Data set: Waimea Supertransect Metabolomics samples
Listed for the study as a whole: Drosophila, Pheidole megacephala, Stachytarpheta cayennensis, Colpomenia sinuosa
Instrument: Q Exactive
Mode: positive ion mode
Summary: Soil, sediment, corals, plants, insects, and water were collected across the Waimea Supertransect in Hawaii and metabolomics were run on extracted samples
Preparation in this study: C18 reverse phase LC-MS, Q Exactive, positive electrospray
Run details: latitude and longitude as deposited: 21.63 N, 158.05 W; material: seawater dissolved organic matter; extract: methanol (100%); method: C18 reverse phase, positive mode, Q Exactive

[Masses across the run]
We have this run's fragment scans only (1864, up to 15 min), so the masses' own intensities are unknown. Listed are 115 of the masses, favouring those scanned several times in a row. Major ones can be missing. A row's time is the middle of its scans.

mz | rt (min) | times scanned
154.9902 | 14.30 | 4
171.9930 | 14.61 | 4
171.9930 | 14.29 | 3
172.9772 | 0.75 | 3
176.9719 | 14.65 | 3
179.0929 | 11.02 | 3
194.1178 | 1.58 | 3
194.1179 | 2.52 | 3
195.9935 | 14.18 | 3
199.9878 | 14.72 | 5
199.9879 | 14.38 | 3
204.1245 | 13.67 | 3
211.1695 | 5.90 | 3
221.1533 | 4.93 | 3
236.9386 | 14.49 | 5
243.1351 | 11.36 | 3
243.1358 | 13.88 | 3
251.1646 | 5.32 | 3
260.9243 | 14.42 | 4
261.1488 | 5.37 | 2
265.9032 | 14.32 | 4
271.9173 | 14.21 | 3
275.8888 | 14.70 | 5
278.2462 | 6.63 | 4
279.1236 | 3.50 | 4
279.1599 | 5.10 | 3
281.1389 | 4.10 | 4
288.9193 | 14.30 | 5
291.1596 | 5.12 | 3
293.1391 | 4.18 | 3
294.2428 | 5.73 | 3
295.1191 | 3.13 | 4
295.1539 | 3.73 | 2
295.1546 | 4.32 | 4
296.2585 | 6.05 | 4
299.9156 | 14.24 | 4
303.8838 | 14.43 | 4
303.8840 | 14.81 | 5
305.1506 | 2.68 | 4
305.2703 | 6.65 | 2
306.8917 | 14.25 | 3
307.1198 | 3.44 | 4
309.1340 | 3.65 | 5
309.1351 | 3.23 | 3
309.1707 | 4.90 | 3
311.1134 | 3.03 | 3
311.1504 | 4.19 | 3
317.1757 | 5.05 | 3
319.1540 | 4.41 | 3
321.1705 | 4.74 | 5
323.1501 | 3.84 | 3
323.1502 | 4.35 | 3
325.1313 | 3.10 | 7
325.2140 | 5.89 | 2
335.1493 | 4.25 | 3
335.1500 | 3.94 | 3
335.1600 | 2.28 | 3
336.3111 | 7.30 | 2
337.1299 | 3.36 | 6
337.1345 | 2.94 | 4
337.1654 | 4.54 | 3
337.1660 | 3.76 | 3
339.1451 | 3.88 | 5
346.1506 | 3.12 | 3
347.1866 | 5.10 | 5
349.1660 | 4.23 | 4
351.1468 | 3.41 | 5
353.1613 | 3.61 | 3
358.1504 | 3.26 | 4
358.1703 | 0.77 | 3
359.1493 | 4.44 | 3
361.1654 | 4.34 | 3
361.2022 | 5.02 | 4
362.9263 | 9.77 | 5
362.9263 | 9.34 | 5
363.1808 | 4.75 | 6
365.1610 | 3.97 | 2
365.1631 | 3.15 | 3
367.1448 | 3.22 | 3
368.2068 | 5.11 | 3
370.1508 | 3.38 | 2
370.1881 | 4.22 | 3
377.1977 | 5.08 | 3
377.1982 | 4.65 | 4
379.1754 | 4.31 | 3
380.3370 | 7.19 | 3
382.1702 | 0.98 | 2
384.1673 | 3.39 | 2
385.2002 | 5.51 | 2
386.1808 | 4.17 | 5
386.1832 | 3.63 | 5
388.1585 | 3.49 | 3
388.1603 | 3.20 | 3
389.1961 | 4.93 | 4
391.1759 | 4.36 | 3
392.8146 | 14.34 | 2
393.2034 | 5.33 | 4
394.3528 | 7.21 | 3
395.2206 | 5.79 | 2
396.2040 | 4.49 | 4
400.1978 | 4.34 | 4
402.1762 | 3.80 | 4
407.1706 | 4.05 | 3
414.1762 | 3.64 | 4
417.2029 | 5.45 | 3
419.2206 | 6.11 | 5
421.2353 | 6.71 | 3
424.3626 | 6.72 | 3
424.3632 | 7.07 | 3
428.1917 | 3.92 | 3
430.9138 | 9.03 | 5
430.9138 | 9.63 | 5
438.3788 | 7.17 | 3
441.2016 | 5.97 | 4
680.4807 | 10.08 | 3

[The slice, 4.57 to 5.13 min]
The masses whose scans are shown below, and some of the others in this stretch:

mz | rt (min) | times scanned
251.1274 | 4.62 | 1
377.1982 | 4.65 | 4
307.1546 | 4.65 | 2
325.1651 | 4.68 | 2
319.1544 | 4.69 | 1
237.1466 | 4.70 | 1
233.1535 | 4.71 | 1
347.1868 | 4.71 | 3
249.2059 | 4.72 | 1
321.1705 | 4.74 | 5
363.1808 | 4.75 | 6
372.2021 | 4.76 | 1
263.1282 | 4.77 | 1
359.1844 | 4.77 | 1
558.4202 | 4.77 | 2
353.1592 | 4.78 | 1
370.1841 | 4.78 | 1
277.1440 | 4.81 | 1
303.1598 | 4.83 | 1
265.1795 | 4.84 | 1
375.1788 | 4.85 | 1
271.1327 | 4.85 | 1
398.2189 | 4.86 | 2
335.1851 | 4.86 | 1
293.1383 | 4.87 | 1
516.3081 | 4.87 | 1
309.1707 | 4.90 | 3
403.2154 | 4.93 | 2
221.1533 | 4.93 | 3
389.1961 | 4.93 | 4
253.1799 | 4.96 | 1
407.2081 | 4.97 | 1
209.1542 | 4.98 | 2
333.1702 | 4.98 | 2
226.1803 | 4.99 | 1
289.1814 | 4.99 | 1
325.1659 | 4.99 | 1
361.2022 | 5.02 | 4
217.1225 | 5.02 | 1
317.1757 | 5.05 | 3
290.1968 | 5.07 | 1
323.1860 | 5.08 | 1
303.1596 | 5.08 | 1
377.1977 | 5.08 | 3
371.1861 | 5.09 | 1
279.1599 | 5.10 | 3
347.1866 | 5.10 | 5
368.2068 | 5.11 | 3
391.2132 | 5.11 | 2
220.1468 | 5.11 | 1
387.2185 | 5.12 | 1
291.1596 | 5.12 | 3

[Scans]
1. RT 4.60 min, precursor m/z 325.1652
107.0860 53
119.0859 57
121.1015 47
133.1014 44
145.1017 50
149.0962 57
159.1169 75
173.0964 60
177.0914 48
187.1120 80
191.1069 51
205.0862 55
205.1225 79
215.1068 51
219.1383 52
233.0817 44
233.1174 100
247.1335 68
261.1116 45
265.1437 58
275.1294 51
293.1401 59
Likely formula C17H24O6 ([M+H]+, ion C17H25O6+). Estimated probability 0.90.
Annotated peaks: 107.0860 C8H11+; 119.0859 C9H11+; 121.1015 C9H13+; 133.1014 C10H13+ loss of C7H12O6; 145.1017 C11H13+ loss of C6H12O6; 149.0962 C10H13O+ loss of C7H12O5; 159.1169 C12H15+ loss of C5H10O6; 173.0964 C12H13O+ loss of C5H12O5; 177.0914 C11H13O2+ loss of C6H12O4; 187.1120 C13H15O+ loss of C4H10O5; 191.1069 C12H15O2+ loss of C5H10O4; 205.0862 C12H13O3+ loss of C5H12O3; 205.1225 C13H17O2+ loss of C4H8O4; 215.1068 C14H15O2+; 219.1383 C14H19O2+ loss of C3H6O4; 233.1174 C14H17O3+ loss of C3H8O3; 247.1335 C15H19O3+ loss of C2H6O3; 265.1437 C15H21O4+ loss of C2H4O2; 275.1294 C16H19O4+; 293.1401 C16H21O5+ loss of CH4O

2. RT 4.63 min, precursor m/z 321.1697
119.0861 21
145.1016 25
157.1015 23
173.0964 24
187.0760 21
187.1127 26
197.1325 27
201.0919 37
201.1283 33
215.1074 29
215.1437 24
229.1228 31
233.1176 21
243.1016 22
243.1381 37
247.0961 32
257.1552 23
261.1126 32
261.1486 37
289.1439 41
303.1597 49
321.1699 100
Likely formula C18H24O5 ([M+H]+, ion C18H25O5+). Estimated probability 0.85.
Annotated peaks: 119.0861 C9H11+; 145.1016 C11H13+ loss of C7H12O5; 157.1015 C12H13+ loss of C6H12O5; 173.0964 C12H13O+ loss of C6H12O4; 187.0760 C12H11O2+ loss of C6H14O3; 187.1127 C13H15O+ loss of C5H10O4; 197.1325 C15H17+ loss of C3H8O5; 201.0919 C13H13O2+ loss of C5H12O3; 201.1283 C14H17O+ loss of C4H8O4; 215.1074 C14H15O2+ loss of C4H10O3; 215.1437 C15H19O+ loss of C3H6O4; 229.1228 C15H17O2+ loss of C3H8O3; 233.1176 C14H17O3+ loss of C4H8O2; 243.1016 C15H15O3+; 243.1381 C16H19O2+ loss of C2H6O3; 257.1552 C17H21O2+ loss of CH2O2 + H2O; 261.1126 C15H17O4+ loss of C3H8O; 261.1486 C16H21O3+ loss of C2H4O2; 289.1439 C17H21O4+ loss of CH4O; 303.1597 C18H23O4+ loss of H2O; 321.1699 C18H25O5+ precursor

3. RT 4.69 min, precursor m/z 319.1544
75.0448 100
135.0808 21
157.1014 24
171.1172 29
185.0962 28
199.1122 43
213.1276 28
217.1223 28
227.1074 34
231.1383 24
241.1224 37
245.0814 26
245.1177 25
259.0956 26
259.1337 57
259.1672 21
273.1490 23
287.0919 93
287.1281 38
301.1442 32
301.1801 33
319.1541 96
Ion formula C18H23O5+; adduct and structure open. Estimated probability 1.00.
Annotated peaks: 75.0448 C3H7O2+; 135.0808 C9H11O+ loss of C9H12O4; 157.1014 C12H13+ loss of C6H10O5; 171.1172 C13H15+ loss of C5H8O5; 185.0962 C13H13O+ loss of C5H10O4; 199.1122 C14H15O+ loss of C4H8O4; 213.1276 C15H17O+ loss of C3H6O4; 217.1223 C14H17O2+ loss of C4H6O3; 227.1074 C15H15O2+ loss of C3H8O3; 231.1383 C15H19O2+ loss of C3H4O3; 241.1224 C16H17O2+ loss of C2H6O3; 245.0814 C14H13O4+ loss of C4H10O; 245.1177 C15H17O3+ loss of C3H6O2; 259.1337 C16H19O3+ loss of C2H4O2; 273.1490 C17H21O3+ loss of CH2O2; 287.1281 C17H19O4+ loss of CH4O; 301.1442 C18H21O4+ loss of H2O; 319.1541 C18H23O5+ precursor

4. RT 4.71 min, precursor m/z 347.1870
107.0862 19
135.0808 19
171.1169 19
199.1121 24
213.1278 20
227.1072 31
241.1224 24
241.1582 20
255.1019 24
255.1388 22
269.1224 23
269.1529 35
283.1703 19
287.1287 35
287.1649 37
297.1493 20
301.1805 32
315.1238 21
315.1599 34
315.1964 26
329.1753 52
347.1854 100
Ion formula C20H27O5+; adduct and structure open. Estimated probability 1.00.
Annotated peaks: 107.0862 C8H11+; 135.0808 C9H11O+; 171.1169 C13H15+ loss of C7H12O5; 199.1121 C14H15O+ loss of C6H12O4; 213.1278 C15H17O+ loss of C5H10O4; 227.1072 C15H15O2+ loss of C5H12O3; 241.1224 C16H17O2+ loss of C4H10O3; 255.1388 C17H19O2+ loss of C3H8O3; 283.1703 C19H23O2+ loss of CH2O2 + H2O; 287.1287 C17H19O4+ loss of C3H8O; 287.1649 C18H23O3+ loss of C2H4O2; 297.1493 C19H21O3+; 301.1805 C19H25O3+ loss of CH2O2; 315.1599 C19H23O4+ loss of CH4O; 329.1753 C20H25O4+ loss of H2O; 347.1854 C20H27O5+ precursor

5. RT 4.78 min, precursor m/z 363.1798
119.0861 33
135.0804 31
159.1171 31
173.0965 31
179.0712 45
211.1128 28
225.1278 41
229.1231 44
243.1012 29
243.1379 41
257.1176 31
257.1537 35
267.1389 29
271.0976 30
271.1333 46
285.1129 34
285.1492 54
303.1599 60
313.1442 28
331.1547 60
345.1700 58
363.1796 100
Ion formula C20H27O6+; adduct and structure open. Estimated probability 1.00.
Annotated peaks: 119.0861 C9H11+; 135.0804 C9H11O+; 159.1171 C12H15+; 173.0965 C12H13O+ loss of C8H14O5; 179.0712 C10H11O3+ loss of C10H16O3; 211.1128 C15H15O+ loss of C5H12O5; 225.1278 C16H17O+ loss of C4H10O5; 229.1231 C15H17O2+ loss of C5H10O4; 243.1379 C16H19O2+ loss of C4H8O4; 257.1176 C16H17O3+ loss of C4H10O3; 257.1537 C17H21O2+ loss of C3H6O4; 267.1389 C18H19O2+; 271.1333 C17H19O3+ loss of C3H8O3; 285.1129 C17H17O4+; 285.1492 C18H21O3+ loss of C2H6O3; 303.1599 C18H23O4+ loss of C2H4O2; 313.1442 C19H21O4+; 331.1547 C19H23O5+ loss of CH4O; 345.1700 C20H25O5+ loss of H2O; 363.1796 C20H27O6+ precursor

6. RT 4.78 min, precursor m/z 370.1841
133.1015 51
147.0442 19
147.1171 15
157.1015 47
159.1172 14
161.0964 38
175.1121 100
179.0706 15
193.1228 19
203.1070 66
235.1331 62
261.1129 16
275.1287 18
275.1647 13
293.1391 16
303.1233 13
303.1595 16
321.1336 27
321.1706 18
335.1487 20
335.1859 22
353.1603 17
Tentative formulas, best first: C16H29NNaO7+ 0.19. Losses from the precursor: H2O + NH3 to 335.1487. By mass alone: 159.1172 C12H15+, 157.1015 C12H13+, 147.1171 C11H15+, 133.1015 C10H13+.

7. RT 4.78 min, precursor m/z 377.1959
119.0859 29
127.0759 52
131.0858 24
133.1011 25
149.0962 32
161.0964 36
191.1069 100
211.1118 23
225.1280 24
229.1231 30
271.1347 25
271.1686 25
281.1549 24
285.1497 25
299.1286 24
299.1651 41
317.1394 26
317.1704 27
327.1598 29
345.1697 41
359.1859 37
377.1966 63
Likely formula C21H28O6 ([M+H]+, ion C21H29O6+). Estimated probability 0.76.
Annotated peaks: 119.0859 C9H11+; 127.0759 C7H11O2+; 131.0858 C10H11+; 133.1011 C10H13+; 149.0962 C10H13O+; 161.0964 C11H13O+; 191.1069 C12H15O2+ loss of C9H14O4; 211.1118 C15H15O+ loss of C6H14O5; 225.1280 C16H17O+ loss of C5H12O5; 229.1231 C15H17O2+ loss of C6H12O4; 271.1347 C17H19O3+ loss of C4H10O3; 281.1549 C19H21O2+; 285.1497 C18H21O3+ loss of C3H8O3; 299.1286 C18H19O4+; 299.1651 C19H23O3+ loss of C2H6O3; 317.1394 C18H21O5+ loss of C3H8O; 327.1598 C20H23O4+; 345.1697 C20H25O5+ loss of CH4O; 359.1859 C21H27O5+ loss of H2O; 377.1966 C21H29O6+ precursor

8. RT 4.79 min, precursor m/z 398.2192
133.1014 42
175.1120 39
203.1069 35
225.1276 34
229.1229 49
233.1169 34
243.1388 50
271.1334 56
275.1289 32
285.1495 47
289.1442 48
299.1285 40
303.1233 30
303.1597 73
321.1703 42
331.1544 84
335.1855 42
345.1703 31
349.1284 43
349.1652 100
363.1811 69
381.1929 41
Likely formula C20H28O7 ([M+NH4]+, ion C20H32NO7+). Estimated probability 0.96.
Annotated peaks: 133.1014 C10H13+; 175.1120 C12H15O+; 203.1069 C13H15O2+ loss of C7H17NO5; 271.1334 C17H19O3+; 285.1495 C18H21O3+; 289.1442 C17H21O4+; 299.1285 C18H19O4+; 303.1233 C17H19O5+; 303.1597 C18H23O4+; 321.1703 C18H25O5+ loss of C2H7NO2; 331.1544 C19H23O5+; 335.1855 C19H27O5+ loss of CH5NO2; 345.1703 C20H25O5+ loss of 2 H2O + NH3; 349.1652 C19H25O6+; 363.1811 C20H27O6+ loss of H2O + NH3; 381.1929 C20H29O7+ loss of NH3

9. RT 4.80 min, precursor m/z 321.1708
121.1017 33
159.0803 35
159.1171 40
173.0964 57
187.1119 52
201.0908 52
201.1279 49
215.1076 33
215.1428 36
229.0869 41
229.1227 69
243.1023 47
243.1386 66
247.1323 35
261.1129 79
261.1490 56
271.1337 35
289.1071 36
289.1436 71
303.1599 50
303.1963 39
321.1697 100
Ion formula C18H25O5+; adduct and structure open. Estimated probability 0.99.
Annotated peaks: 121.1017 C9H13+; 159.0803 C11H11O+ loss of C7H14O4; 159.1171 C12H15+ loss of C6H10O5; 173.0964 C12H13O+ loss of C6H12O4; 187.1119 C13H15O+ loss of C5H10O4; 201.1279 C14H17O+ loss of C4H8O4; 215.1076 C14H15O2+ loss of C4H10O3; 229.1227 C15H17O2+ loss of C3H8O3; 243.1023 C15H15O3+; 243.1386 C16H19O2+ loss of C2H6O3; 261.1129 C15H17O4+ loss of C3H8O; 261.1490 C16H21O3+ loss of C2H4O2; 271.1337 C17H19O3+; 289.1436 C17H21O4+ loss of CH4O; 303.1599 C18H23O4+ loss of H2O; 321.1697 C18H25O5+ precursor

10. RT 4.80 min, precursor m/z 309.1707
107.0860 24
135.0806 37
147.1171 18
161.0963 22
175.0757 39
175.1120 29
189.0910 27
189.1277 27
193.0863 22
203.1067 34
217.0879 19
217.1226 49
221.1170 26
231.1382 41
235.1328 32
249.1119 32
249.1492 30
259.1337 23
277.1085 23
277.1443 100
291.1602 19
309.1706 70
Ion formula C17H25O5+; adduct and structure open. Estimated probability 0.99.
Annotated peaks: 107.0860 C8H11+; 135.0806 C9H11O+ loss of C8H14O4; 147.1171 C11H15+ loss of C6H10O5; 161.0963 C11H13O+ loss of C6H12O4; 175.0757 C11H11O2+ loss of C6H14O3; 175.1120 C12H15O+ loss of C5H10O4; 189.0910 C12H13O2+ loss of C5H12O3; 189.1277 C13H17O+ loss of C4H8O4; 193.0863 C11H13O3+ loss of C6H12O2; 203.1067 C13H15O2+ loss of C4H10O3; 217.1226 C14H17O2+ loss of C3H8O3; 221.1170 C13H17O3+ loss of C4H8O2; 231.1382 C15H19O2+ loss of C2H6O3; 235.1328 C14H19O3+ loss of C3H6O2; 249.1119 C14H17O4+ loss of C3H8O; 249.1492 C15H21O3+ loss of C2H4O2; 259.1337 C16H19O3+; 277.1443 C16H21O4+ loss of CH4O; 291.1602 C17H23O4+ loss of H2O; 309.1706 C17H25O5+ precursor

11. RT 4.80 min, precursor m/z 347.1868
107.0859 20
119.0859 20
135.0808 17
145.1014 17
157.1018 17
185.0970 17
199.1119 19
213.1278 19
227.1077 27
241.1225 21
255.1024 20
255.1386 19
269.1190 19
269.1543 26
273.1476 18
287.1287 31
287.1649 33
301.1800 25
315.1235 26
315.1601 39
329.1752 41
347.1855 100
Ion formula C20H27O5+; adduct and structure open. Estimated probability 1.00.
Annotated peaks: 107.0859 C8H11+; 119.0859 C9H11+; 135.0808 C9H11O+; 145.1014 C11H13+; 157.1018 C12H13+ loss of C8H14O5; 185.0970 C13H13O+ loss of C7H14O4; 199.1119 C14H15O+ loss of C6H12O4; 213.1278 C15H17O+ loss of C5H10O4; 227.1077 C15H15O2+ loss of C5H12O3; 241.1225 C16H17O2+ loss of C4H10O3; 255.1386 C17H19O2+ loss of C3H8O3; 269.1190 C17H17O3+; 269.1543 C18H21O2+ loss of C2H6O3; 287.1287 C17H19O4+ loss of C3H8O; 287.1649 C18H23O3+ loss of C2H4O2; 301.1800 C19H25O3+ loss of CH2O2; 315.1601 C19H23O4+ loss of CH4O; 329.1752 C20H25O4+ loss of H2O; 347.1855 C20H27O5+ precursor

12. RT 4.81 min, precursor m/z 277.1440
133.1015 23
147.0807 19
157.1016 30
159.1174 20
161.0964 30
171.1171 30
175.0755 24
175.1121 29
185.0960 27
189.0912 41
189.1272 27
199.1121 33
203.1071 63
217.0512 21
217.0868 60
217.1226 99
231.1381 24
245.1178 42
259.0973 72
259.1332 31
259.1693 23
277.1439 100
Ion formula C16H21O4+; adduct and structure open. Estimated probability 1.00.
Annotated peaks: 133.1015 C10H13+ loss of C6H8O4; 147.0807 C10H11O+ loss of C6H10O3; 157.1016 C12H13+ loss of C4H8O4; 159.1174 C12H15+ loss of C4H6O4; 161.0964 C11H13O+ loss of C5H8O3; 171.1171 C13H15+ loss of C3H6O4; 175.0755 C11H11O2+ loss of C5H10O2; 175.1121 C12H15O+ loss of C4H6O3; 185.0960 C13H13O+ loss of C3H8O3; 189.0912 C12H13O2+ loss of C4H8O2; 199.1121 C14H15O+ loss of C2H6O3; 203.1071 C13H15O2+ loss of C3H6O2; 217.0868 C13H13O3+ loss of C3H8O; 217.1226 C14H17O2+ loss of C2H4O2; 231.1381 C15H19O2+ loss of CH2O2; 245.1178 C15H17O3+ loss of CH4O; 259.1332 C16H19O3+ loss of H2O; 277.1439 C16H21O4+ precursor

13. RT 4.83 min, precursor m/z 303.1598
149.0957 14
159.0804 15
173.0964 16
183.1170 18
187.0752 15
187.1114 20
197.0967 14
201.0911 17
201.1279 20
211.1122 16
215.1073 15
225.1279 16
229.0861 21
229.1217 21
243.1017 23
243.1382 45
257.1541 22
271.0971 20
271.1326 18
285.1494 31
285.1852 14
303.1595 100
Ion formula C18H23O4+; adduct and structure open. Estimated probability 0.99.
Annotated peaks: 149.0957 C10H13O+ loss of C8H10O3; 159.0804 C11H11O+ loss of C7H12O3; 173.0964 C12H13O+ loss of C6H10O3; 183.1170 C14H15+ loss of C4H8O4; 187.0752 C12H11O2+ loss of C6H12O2; 197.0967 C14H13O+ loss of C4H10O3; 201.0911 C13H13O2+ loss of C5H10O2; 201.1279 C14H17O+ loss of C4H6O3; 211.1122 C15H15O+ loss of C3H8O3; 215.1073 C14H15O2+ loss of C4H8O2; 225.1279 C16H17O+ loss of C2H6O3; 229.0861 C14H13O3+ loss of C4H10O; 243.1017 C15H15O3+ loss of C3H8O; 243.1382 C16H19O2+ loss of C2H4O2; 257.1541 C17H21O2+ loss of CH2O2; 285.1494 C18H21O3+ loss of H2O; 303.1595 C18H23O4+ precursor

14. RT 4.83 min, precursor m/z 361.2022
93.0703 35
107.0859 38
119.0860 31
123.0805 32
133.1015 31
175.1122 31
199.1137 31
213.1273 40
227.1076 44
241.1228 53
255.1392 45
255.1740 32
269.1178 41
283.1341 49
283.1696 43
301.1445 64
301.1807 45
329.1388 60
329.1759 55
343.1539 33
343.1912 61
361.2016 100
Ion formula C21H29O5+; adduct and structure open. Estimated probability 1.00.
Annotated peaks: 93.0703 C7H9+; 107.0859 C8H11+; 119.0860 C9H11+; 123.0805 C8H11O+; 133.1015 C10H13+; 175.1122 C12H15O+ loss of C9H14O4; 213.1273 C15H17O+ loss of C6H12O4; 227.1076 C15H15O2+ loss of C6H14O3; 241.1228 C16H17O2+ loss of C5H12O3; 255.1392 C17H19O2+ loss of C4H10O3; 283.1341 C18H19O3+; 283.1696 C19H23O2+ loss of C2H6O3; 301.1445 C18H21O4+ loss of C3H8O; 301.1807 C19H25O3+ loss of C2H4O2; 329.1759 C20H25O4+ loss of CH4O; 343.1912 C21H27O4+ loss of H2O; 361.2016 C21H29O5+ precursor

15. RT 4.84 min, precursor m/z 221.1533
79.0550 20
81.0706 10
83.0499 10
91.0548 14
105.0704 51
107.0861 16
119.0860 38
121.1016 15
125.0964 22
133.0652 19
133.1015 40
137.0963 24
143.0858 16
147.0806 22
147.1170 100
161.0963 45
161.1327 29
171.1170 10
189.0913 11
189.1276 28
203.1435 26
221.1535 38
Ion formula C14H21O2+; adduct and structure open. Estimated probability 1.00.
Annotated peaks: 79.0550 C6H7+ loss of C8H14O2; 81.0706 C6H9+ loss of C8H12O2; 83.0499 C5H7O+ loss of C9H14O; 91.0548 C7H7+ loss of C7H14O2; 105.0704 C8H9+ loss of C6H12O2; 107.0861 C8H11+ loss of C6H10O2; 119.0860 C9H11+ loss of C5H10O2; 121.1016 C9H13+ loss of C5H8O2; 125.0964 C8H13O+ loss of C6H8O; 133.0652 C9H9O+ loss of C5H12O; 133.1015 C10H13+ loss of C4H8O2; 137.0963 C9H13O+ loss of C5H8O; 143.0858 C11H11+; 147.0806 C10H11O+ loss of C4H10O; 147.1170 C11H15+ loss of C3H6O2; 161.0963 C11H13O+ loss of C3H8O; 161.1327 C12H17+ loss of C2H4O2; 171.1170 C13H15+; 189.1276 C13H17O+ loss of CH4O; 203.1435 C14H19O+ loss of H2O; 221.1535 C14H21O2+ precursor

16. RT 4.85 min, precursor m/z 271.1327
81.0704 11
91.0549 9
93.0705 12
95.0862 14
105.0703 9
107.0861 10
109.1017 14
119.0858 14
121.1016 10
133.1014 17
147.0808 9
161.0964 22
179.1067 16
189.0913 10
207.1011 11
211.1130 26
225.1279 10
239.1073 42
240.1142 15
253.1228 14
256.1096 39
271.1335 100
Ion formula C17H19O3+; adduct and structure open. Estimated probability 1.00.
Annotated peaks: 81.0704 C6H9+ loss of C11H10O3; 91.0549 C7H7+ loss of C10H12O3; 93.0705 C7H9+ loss of C10H10O3; 95.0862 C7H11+ loss of C10H8O3; 105.0703 C8H9+ loss of C9H10O3; 107.0861 C8H11+ loss of C9H8O3; 109.1017 C8H13+ loss of C9H6O3; 119.0858 C9H11+ loss of C8H8O3; 121.1016 C9H13+ loss of C8H6O3; 133.1014 C10H13+ loss of C7H6O3; 147.0808 C10H11O+ loss of C7H8O2; 161.0964 C11H13O+ loss of C6H6O2; 179.1067 C11H15O2+ loss of C6H4O; 189.0913 C12H13O2+ loss of C5H6O; 211.1130 C15H15O+ loss of C2H4O2; 225.1279 C16H17O+ loss of CH2O2; 239.1073 C16H15O2+ loss of CH4O; 253.1228 C17H17O2+ loss of H2O; 256.1096 C16H16O3+•; 271.1335 C17H19O3+ precursor

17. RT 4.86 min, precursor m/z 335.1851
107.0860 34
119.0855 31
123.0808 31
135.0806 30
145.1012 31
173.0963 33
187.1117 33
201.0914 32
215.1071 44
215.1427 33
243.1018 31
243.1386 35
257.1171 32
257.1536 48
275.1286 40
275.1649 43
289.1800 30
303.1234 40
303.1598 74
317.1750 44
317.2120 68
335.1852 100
Ion formula C19H27O5+; adduct and structure open. Estimated probability 1.00.
Annotated peaks: 107.0860 C8H11+; 119.0855 C9H11+; 123.0808 C8H11O+; 135.0806 C9H11O+; 145.1012 C11H13+ loss of C8H14O5; 173.0963 C12H13O+ loss of C7H14O4; 187.1117 C13H15O+ loss of C6H12O4; 201.0914 C13H13O2+ loss of C6H14O3; 215.1071 C14H15O2+ loss of C5H12O3; 243.1386 C16H19O2+ loss of C3H8O3; 257.1171 C16H17O3+; 257.1536 C17H21O2+ loss of C2H6O3; 275.1286 C16H19O4+ loss of C3H8O; 275.1649 C17H23O3+ loss of C2H4O2; 289.1800 C18H25O3+ loss of CH2O2; 303.1598 C18H23O4+ loss of CH4O; 317.1750 C19H25O4+ loss of H2O; 335.1852 C19H27O5+ precursor

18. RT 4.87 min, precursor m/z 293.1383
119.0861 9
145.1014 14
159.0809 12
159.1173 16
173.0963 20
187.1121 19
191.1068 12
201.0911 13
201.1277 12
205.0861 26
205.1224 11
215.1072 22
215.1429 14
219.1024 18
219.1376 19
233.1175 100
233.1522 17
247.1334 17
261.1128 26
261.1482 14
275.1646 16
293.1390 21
Ion formula C16H21O5+; adduct and structure open. Estimated probability 1.00.
Annotated peaks: 119.0861 C9H11+ loss of C7H10O5; 145.1014 C11H13+ loss of C5H8O5; 159.0809 C11H11O+ loss of C5H10O4; 159.1173 C12H15+ loss of C4H6O5; 173.0963 C12H13O+ loss of C4H8O4; 187.1121 C13H15O+ loss of C3H6O4; 191.1068 C12H15O2+ loss of C4H6O3; 201.0911 C13H13O2+ loss of C3H8O3; 201.1277 C14H17O+ loss of C2H4O4; 205.0861 C12H13O3+ loss of C4H8O2; 205.1224 C13H17O2+ loss of C3H4O3; 215.1072 C14H15O2+ loss of C2H6O3; 215.1429 C15H19O+ loss of CH2O4; 219.1024 C13H15O3+ loss of C3H6O2; 233.1175 C14H17O3+ loss of C2H4O2; 247.1334 C15H19O3+ loss of CH2O2; 261.1128 C15H17O4+ loss of CH4O; 293.1390 C16H21O5+ precursor

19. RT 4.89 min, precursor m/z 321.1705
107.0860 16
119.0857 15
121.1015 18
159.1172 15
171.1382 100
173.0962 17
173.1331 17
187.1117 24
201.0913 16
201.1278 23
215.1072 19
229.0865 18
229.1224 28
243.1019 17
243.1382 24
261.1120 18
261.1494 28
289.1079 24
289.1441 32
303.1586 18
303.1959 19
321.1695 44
Ion formula C18H25O5+; adduct and structure open. Estimated probability 0.99.
Annotated peaks: 107.0860 C8H11+; 119.0857 C9H11+; 121.1015 C9H13+; 159.1172 C12H15+ loss of C6H10O5; 171.1382 C10H19O2+ loss of C8H6O3; 173.0962 C12H13O+ loss of C6H12O4; 173.1331 C13H17+ loss of C5H8O5; 187.1117 C13H15O+ loss of C5H10O4; 201.0913 C13H13O2+ loss of C5H12O3; 201.1278 C14H17O+ loss of C4H8O4; 215.1072 C14H15O2+ loss of C4H10O3; 229.1224 C15H17O2+ loss of C3H8O3; 243.1019 C15H15O3+; 243.1382 C16H19O2+ loss of C2H6O3; 261.1120 C15H17O4+ loss of C3H8O; 261.1494 C16H21O3+ loss of C2H4O2; 289.1441 C17H21O4+ loss of CH4O; 321.1695 C18H25O5+ precursor

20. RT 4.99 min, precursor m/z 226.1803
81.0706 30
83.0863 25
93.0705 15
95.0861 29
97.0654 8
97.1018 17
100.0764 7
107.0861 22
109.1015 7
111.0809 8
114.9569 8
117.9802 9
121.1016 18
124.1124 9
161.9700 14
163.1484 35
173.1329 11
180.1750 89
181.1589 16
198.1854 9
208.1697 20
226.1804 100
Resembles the [M+H-H2O]+ spectrum of Brassylic acid (O=C(O)CCCCCCCCCCCC(=O)O, m/z 227.1642); the precursor differs by +HN -O. Ion formula C13H24NO2+. Treat the relationship as a lead only.
Annotated peaks: 81.0706 C6H9+ loss of C7H15NO2; 83.0863 C6H11+ loss of C7H13NO2; 93.0705 C7H9+ loss of C6H15NO2; 95.0861 C7H11+ loss of C6H13NO2; 97.0654 C6H9O+ loss of C7H15NO; 97.1018 C7H13+ loss of C6H11NO2; 100.0764 C5H10NO+ loss of C8H14O; 107.0861 C8H11+ loss of C5H13NO2; 109.1015 C8H13+ loss of C5H11NO2; 111.0809 C7H11O+ loss of C6H13NO; 121.1016 C9H13+ loss of C4H11NO2; 124.1124 C8H14N+ loss of C5H10O2; 163.1484 C12H19+ loss of CH5NO2; 173.1329 C13H17+ loss of 2 H2O + NH3; 180.1750 C12H22N+ loss of CH2O2; 181.1589 C12H21O+ loss of CH3NO; 208.1697 C13H22NO+ loss of H2O; 226.1804 C13H24NO2+ precursor

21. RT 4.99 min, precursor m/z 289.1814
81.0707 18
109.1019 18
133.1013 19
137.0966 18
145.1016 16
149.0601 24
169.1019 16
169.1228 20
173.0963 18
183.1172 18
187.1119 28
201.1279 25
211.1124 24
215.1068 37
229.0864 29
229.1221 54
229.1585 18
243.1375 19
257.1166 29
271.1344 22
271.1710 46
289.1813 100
Ion formula C18H25O3+; adduct and structure open. Estimated probability 0.99.
Annotated peaks: 81.0707 C6H9+; 109.1019 C8H13+ loss of C10H12O3; 133.1013 C10H13+ loss of C8H12O3; 137.0966 C9H13O+ loss of C9H12O2; 145.1016 C11H13+ loss of C7H12O3; 149.0601 C9H9O2+ loss of C9H16O; 169.1019 C13H13+ loss of C5H12O3; 169.1228 C10H17O2+ loss of C8H8O; 173.0963 C12H13O+ loss of C6H12O2; 183.1172 C14H15+ loss of C4H10O3; 187.1119 C13H15O+ loss of C5H10O2; 201.1279 C14H17O+ loss of C4H8O2; 211.1124 C15H15O+; 215.1068 C14H15O2+ loss of C4H10O; 229.1585 C16H21O+ loss of C2H4O2; 271.1710 C18H23O2+ loss of H2O; 289.1813 C18H25O3+ precursor

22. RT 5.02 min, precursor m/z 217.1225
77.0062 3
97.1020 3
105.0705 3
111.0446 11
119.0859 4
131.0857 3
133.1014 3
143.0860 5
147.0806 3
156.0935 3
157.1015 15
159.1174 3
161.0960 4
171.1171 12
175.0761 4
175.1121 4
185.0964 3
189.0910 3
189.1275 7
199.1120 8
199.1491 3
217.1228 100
Ion formula C14H17O2+; adduct and structure open. Estimated probability 0.99.
Annotated peaks: 97.1020 C7H13+ loss of C7H4O2; 105.0705 C8H9+ loss of C6H8O2; 111.0446 C6H7O2+ loss of C8H10; 119.0859 C9H11+ loss of C5H6O2; 131.0857 C10H11+ loss of C4H6O2; 133.1014 C10H13+ loss of C4H4O2; 143.0860 C11H11+ loss of C3H6O2; 147.0806 C10H11O+ loss of C4H6O; 156.0935 C12H12+•; 157.1015 C12H13+ loss of C2H4O2; 159.1174 C12H15+ loss of C2H2O2; 161.0960 C11H13O+ loss of C3H4O; 171.1171 C13H15+ loss of CH2O2; 175.0761 C11H11O2+ loss of C3H6; 175.1121 C12H15O+ loss of C2H2O; 185.0964 C13H13O+ loss of CH4O; 189.0910 C12H13O2+ loss of C2H4; 189.1275 C13H17O+ loss of CO; 199.1120 C14H15O+ loss of H2O; 217.1228 C14H17O2+ precursor

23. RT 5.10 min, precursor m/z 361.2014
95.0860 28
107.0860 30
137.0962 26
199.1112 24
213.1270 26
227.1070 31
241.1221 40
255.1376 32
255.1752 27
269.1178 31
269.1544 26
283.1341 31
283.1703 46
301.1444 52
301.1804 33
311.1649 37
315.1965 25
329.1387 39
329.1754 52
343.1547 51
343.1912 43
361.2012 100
Ion formula C21H29O5+; adduct and structure open. Estimated probability 1.00.
Annotated peaks: 95.0860 C7H11+; 107.0860 C8H11+; 137.0962 C9H13O+; 227.1070 C15H15O2+ loss of C6H14O3; 241.1221 C16H17O2+ loss of C5H12O3; 255.1752 C18H23O+ loss of C3H6O4; 269.1544 C18H21O2+ loss of C3H8O3; 283.1341 C18H19O3+; 283.1703 C19H23O2+ loss of C2H6O3; 301.1444 C18H21O4+ loss of C3H8O; 301.1804 C19H25O3+ loss of C2H4O2; 311.1649 C20H23O3+; 315.1965 C20H27O3+ loss of CH2O2; 329.1754 C20H25O4+ loss of CH4O; 343.1912 C21H27O4+ loss of H2O; 361.2012 C21H29O5+ precursor

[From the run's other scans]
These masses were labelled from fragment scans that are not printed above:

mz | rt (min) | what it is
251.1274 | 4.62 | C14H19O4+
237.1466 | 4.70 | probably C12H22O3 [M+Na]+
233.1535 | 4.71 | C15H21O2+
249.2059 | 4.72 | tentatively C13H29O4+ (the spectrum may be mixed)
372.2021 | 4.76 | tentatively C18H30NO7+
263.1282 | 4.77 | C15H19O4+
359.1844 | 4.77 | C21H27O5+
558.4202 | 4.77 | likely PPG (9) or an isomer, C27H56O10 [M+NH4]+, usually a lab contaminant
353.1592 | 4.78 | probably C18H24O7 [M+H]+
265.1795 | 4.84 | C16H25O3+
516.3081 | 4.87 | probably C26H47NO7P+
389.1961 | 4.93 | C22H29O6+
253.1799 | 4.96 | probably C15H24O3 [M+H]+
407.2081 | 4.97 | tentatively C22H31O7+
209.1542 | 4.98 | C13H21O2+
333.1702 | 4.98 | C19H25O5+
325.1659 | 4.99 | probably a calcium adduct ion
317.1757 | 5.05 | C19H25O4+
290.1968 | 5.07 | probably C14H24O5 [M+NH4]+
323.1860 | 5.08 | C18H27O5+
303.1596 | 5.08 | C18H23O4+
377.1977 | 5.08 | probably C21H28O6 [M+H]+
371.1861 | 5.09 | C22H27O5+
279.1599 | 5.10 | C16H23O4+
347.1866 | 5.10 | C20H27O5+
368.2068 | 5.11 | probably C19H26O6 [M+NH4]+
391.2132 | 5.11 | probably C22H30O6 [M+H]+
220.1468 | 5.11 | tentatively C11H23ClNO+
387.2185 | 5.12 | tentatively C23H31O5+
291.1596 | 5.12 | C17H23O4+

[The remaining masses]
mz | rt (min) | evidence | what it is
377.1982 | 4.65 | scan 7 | probably C21H28O6 [M+H]+
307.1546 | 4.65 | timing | probably [M+H-H2O]+ of the molecule that gives 325.1651 (C17H24O6)
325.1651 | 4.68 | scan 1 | probably C17H24O6 [M+H]+
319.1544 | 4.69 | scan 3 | C18H23O5+
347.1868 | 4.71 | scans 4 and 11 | C20H27O5+
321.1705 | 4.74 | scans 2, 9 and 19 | probably C18H24O5 [M+H]+
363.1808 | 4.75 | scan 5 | C20H27O6+
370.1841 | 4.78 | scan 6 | unknown
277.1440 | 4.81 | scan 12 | C16H21O4+
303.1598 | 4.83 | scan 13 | C18H23O4+
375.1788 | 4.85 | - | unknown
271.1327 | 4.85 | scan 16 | C17H19O3+
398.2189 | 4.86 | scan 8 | probably C20H28O7 [M+NH4]+
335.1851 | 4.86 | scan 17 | C19H27O5+
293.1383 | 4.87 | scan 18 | C16H21O5+
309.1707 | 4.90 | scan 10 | C17H25O5+
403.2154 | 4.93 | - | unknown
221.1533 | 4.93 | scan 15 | C14H21O2+
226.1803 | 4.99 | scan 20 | C13H24NO2+
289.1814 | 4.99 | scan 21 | C18H25O3+
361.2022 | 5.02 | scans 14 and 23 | C21H29O5+
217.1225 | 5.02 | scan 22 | C14H17O2+

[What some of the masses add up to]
- At 4.68 min, 2 masses probably come from one molecule, C17H24O6: 325.1651 [M+H]+ and 307.1546 [M+H-H2O]+.